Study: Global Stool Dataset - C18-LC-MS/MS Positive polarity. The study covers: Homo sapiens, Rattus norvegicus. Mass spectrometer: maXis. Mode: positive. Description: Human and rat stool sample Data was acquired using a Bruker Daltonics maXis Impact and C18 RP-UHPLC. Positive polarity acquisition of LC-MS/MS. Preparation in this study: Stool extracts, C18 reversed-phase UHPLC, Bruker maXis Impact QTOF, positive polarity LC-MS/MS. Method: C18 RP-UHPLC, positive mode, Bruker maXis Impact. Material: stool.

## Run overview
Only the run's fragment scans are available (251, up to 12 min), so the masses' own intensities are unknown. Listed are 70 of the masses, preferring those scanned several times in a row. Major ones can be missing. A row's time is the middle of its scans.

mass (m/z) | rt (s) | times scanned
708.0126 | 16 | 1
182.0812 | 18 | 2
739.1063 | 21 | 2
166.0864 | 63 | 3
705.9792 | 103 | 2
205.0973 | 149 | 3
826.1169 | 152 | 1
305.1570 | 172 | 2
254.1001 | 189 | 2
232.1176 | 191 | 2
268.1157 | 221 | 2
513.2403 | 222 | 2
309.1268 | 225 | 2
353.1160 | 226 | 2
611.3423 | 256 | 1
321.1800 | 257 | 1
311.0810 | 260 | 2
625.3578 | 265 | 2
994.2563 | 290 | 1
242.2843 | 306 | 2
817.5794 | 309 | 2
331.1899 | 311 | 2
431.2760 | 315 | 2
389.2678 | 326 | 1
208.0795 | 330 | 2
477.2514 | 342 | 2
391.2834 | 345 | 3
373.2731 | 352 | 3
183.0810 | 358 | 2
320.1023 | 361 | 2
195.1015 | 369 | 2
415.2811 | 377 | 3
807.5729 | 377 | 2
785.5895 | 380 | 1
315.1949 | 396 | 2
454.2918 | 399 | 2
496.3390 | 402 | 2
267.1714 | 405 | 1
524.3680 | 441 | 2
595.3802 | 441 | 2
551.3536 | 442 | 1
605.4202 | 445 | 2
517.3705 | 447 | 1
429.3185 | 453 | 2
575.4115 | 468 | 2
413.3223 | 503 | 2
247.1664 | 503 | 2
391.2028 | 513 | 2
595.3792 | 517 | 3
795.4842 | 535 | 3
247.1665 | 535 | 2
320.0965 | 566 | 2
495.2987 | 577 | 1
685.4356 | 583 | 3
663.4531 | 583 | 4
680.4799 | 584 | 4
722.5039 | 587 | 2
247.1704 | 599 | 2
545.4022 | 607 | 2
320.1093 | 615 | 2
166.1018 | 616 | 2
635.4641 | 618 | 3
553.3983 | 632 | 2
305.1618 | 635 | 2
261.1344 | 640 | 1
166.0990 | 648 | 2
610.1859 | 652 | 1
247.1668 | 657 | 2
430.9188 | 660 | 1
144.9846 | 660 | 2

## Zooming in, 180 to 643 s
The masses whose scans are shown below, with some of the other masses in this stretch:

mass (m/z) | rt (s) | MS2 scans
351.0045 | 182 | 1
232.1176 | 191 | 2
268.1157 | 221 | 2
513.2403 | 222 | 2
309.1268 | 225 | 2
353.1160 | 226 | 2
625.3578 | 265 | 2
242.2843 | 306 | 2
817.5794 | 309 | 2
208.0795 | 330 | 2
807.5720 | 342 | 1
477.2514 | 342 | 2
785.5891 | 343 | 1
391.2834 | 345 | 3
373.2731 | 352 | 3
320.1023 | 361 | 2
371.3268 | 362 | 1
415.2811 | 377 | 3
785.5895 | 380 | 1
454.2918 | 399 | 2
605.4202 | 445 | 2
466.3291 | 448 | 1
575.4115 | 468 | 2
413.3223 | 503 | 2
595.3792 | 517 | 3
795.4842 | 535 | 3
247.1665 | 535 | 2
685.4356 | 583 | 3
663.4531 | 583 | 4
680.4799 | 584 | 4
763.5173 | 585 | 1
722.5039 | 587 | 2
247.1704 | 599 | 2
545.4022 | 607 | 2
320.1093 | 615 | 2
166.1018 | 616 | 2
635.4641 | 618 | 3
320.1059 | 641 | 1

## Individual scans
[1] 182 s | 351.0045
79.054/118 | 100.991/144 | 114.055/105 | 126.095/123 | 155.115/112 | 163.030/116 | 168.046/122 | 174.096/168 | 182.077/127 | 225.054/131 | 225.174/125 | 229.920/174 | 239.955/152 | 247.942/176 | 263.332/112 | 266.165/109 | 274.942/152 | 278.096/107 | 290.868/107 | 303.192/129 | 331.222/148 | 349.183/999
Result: By mass alone: 114.055 C5H8NO2+, 79.054 C6H7+. No confident formula. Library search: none.

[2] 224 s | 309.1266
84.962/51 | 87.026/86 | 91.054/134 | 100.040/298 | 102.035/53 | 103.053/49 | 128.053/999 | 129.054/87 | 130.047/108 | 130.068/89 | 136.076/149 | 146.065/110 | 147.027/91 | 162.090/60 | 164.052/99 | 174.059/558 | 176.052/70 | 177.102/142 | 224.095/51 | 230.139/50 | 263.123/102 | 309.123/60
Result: Likely benzylpenilloic acid, CC1(C)SC(CNC(=O)Cc2ccccc2)NC1C(=O)O (C15H20N2O3S, [M+H]+). Estimated probability 0.75.
Fragment ions: 309.123 = precursor; 177.102 = C10H13N2O+; 176.052 = C10H10NS+; 174.059 = C7H12NO2S+ (*CC1NC(C(=O)O)C(C)(C)S1); 164.052 = C9H10NS+; 162.090 = C10H12NO+; 147.027 = C9H7S+; 136.076 = C8H10NO+ (*NC(=O)Cc1ccccc1); 130.068 = C6H12NS+; 128.053 = C6H10NS+; 103.053 = C8H7+; 102.035 = C7H4N+; 100.040 = C4H6NO2+; 91.054 = C7H7+ benzyl/tropylium; 87.026 = C4H7S+
Possible structures for C15H20N2O3S [M+H]+ (probability): benzylpenilloic acid, CC1(C)SC(CNC(=O)Cc2ccccc2)NC1C(=O)O, p=0.75; none of these, p=0.25

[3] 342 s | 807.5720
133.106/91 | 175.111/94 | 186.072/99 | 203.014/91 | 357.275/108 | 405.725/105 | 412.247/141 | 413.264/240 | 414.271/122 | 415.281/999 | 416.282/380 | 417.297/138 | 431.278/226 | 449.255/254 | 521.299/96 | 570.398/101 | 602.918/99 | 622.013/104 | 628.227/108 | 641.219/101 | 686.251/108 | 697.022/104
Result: Ion formula probably C48H80NaO8+. Estimated probability 0.63.
Fragment ions: 449.255 = C25H37O7+; 413.264 = C24H38NaO4+; 203.014 = C5H8NaO7+; 175.111 = C12H15O+

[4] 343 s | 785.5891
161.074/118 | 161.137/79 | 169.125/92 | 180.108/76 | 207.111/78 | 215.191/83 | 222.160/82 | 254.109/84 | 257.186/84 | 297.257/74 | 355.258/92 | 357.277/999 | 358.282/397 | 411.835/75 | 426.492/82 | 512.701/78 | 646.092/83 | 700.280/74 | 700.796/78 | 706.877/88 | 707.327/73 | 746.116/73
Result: Ion formula probably C48H81O8+. Estimated probability 0.78.
Fragment ions: 357.277 = C24H37O2+; 297.257 = C22H33+

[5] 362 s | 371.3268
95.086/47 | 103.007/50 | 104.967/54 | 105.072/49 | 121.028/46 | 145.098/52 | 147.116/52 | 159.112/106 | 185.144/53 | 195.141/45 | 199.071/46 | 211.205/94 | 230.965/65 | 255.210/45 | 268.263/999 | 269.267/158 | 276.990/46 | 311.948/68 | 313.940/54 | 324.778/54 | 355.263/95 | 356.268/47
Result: Ion formula probably C21H43N2O3+. Estimated probability 0.59.
Fragment ions: 268.263 = C17H34NO+; 211.205 = C14H27O+; 159.112 = C7H15N2O2+; 147.116 = C11H15+; 121.028 = C7H5O2+; 95.086 = C7H11+

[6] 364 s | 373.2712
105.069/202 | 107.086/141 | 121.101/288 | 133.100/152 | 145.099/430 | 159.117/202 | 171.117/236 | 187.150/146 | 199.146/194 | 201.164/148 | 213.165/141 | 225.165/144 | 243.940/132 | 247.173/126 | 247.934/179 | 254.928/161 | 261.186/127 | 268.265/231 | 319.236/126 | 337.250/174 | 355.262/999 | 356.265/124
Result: Ion formula probably C24H37O3+. Estimated probability 0.52. Class: Steroids and steroid derivatives.
Fragment ions: 355.262 = C24H35O2+ loss of H2O; 337.250 = C24H33O+ loss of 2 H2O; 261.186 = C17H25O2+; 225.165 = C17H21+; 213.165 = C16H21+; 201.164 = C15H21+; 171.117 = C13H15+; 159.117 = C12H15+; 133.100 = C10H13+; 121.101 = C9H13+; 107.086 = C8H11+; 105.069 = C8H9+

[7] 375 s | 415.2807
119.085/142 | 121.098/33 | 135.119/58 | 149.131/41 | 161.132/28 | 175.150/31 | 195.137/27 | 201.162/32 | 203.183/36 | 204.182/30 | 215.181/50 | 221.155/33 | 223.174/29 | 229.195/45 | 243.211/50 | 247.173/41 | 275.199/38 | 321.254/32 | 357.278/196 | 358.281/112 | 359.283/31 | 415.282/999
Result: [M+Na]+ of C24H40O4: ChenoDeoxyCholic acid, CC(CCC(=O)O)C1CCC2C3C(O)CC4CC(O)CCC4(C)C3CCC12C, or an isomer much like it. Estimated probability 0.93. Class: Steroids and steroid derivatives.
Fragment ions: 415.282 = precursor; 243.211 = C18H27+; 229.195 = C17H25+; 195.137 = C12H19O2+; 161.132 = C12H17+; 149.131 = C11H17+; 119.085 = C9H11+

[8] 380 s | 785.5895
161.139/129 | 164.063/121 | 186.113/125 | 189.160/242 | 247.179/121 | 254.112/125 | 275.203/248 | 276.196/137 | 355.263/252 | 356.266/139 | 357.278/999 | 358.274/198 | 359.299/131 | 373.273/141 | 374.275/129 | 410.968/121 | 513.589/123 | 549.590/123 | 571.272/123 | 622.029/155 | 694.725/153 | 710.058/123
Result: Elutes with scan 7, and together they fit one molecule, C24H40O4, as [M+Na]+ there and [2M+H]+ here. So this ion is probably C48H81O8+.

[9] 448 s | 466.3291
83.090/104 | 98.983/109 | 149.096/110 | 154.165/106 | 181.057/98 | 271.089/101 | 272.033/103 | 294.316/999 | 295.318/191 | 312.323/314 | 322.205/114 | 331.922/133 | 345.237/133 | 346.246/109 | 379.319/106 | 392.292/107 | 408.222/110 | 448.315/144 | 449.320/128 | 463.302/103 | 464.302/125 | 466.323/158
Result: A weak lead: LPE O-18:1, C23H48NO6P, [M+H]+. Estimated probability 0.60.
Fragment ions: 466.323 = precursor; 448.315 = C23H47NO5P+ loss of H2O; 392.292 = C20H43NO4P+ loss of C3H6O2; 312.323 = C20H42NO+; 294.316 = C20H40N+; 149.096 = C10H13O+; 98.983 = H4O4P+

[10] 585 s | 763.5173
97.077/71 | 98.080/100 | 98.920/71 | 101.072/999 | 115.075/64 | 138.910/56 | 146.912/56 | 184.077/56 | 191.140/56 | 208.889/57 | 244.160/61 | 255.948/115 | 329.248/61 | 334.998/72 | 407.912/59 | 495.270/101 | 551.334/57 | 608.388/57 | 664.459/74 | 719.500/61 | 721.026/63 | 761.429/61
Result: By mass alone: 101.072 C4H9N2O+, 97.077 C5H9N2+. No confident formula. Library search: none.

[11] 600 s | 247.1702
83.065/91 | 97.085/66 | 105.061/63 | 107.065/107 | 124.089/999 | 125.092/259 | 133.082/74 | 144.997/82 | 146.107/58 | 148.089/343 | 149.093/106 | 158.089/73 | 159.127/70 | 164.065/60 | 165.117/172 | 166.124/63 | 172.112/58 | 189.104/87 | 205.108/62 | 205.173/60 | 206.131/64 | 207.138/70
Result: Ion formula probably C16H23O2+.

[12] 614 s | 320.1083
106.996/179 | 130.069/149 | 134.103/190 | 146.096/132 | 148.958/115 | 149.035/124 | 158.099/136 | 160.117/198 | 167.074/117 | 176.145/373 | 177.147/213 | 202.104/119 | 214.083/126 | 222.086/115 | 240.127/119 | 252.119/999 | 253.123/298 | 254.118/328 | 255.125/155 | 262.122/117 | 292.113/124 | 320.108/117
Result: Losses from the precursor: CO to 292.113. By mass alone: 146.096 C10H12N+. No confident formula. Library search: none.

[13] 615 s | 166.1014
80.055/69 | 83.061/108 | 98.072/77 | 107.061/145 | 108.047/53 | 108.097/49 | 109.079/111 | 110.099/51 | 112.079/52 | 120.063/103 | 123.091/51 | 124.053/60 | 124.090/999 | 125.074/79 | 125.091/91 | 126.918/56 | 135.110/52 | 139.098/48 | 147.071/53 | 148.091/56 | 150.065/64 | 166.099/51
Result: Losses from the precursor: C2H2O to 124.090. No confident formula. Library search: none.

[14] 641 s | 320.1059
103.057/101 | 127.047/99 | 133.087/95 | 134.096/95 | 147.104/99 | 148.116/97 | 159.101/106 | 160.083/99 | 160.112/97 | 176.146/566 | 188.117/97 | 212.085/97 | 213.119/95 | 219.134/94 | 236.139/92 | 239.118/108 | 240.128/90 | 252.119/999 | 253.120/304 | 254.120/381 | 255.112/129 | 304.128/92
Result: By mass alone: 160.112 C11H14N+, 134.096 C9H12N+. No confident formula. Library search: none.

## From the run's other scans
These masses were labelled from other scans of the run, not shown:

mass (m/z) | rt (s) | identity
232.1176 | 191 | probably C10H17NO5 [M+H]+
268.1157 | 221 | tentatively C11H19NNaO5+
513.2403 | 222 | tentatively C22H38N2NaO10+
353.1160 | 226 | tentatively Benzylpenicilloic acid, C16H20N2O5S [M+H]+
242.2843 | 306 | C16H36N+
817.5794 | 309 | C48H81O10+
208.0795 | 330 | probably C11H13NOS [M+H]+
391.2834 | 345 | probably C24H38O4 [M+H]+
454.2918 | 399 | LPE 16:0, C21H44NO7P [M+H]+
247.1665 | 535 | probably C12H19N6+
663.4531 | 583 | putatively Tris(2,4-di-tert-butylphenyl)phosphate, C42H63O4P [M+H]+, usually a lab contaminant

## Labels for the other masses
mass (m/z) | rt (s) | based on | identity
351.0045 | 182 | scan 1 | unknown
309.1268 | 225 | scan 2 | likely benzylpenilloic acid, C15H20N2O3S [M+H]+
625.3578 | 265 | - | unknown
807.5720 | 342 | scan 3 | tentatively C48H80NaO8+
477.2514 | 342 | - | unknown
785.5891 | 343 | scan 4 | tentatively C48H81O8+
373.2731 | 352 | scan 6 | tentatively C24H37O3+
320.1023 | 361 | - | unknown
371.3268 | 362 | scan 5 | tentatively C21H43N2O3+
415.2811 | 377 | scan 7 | ChenoDeoxyCholic acid or an isomer, C24H40O4 [M+Na]+
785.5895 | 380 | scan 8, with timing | probably [2M+H]+ of the molecule that gives 415.2811 (ChenoDeoxyCholic acid or an isomer)
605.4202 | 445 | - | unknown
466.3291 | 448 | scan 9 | tentatively LPE O-18:1, C23H48NO6P [M+H]+
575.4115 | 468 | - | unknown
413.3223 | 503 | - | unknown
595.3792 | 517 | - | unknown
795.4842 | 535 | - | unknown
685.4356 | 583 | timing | probably [M+Na]+ of the molecule that gives 663.4531 (putatively Tris(2,4-di-tert-butylphenyl)phosphate), usually a lab contaminant
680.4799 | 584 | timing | probably [M+NH4]+ of the molecule that gives 663.4531 (putatively Tris(2,4-di-tert-butylphenyl)phosphate), usually a lab contaminant
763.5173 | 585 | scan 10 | unknown
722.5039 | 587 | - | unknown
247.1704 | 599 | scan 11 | tentatively C16H23O2+
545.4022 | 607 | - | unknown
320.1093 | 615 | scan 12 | unknown
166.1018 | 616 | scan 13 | unknown
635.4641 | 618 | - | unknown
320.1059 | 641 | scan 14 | unknown

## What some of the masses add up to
- At 377 s, 2 masses probably come from one molecule, ChenoDeoxyCholic acid or an isomer (C24H40O4): 415.2811 [M+Na]+ and 785.5895 [2M+H]+.
- At 583 s, 3 masses probably come from one molecule, putatively Tris(2,4-di-tert-butylphenyl)phosphate (C42H63O4P), usually a lab contaminant: 663.4531 [M+H]+, 685.4356 [M+Na]+ and 680.4799 [M+NH4]+.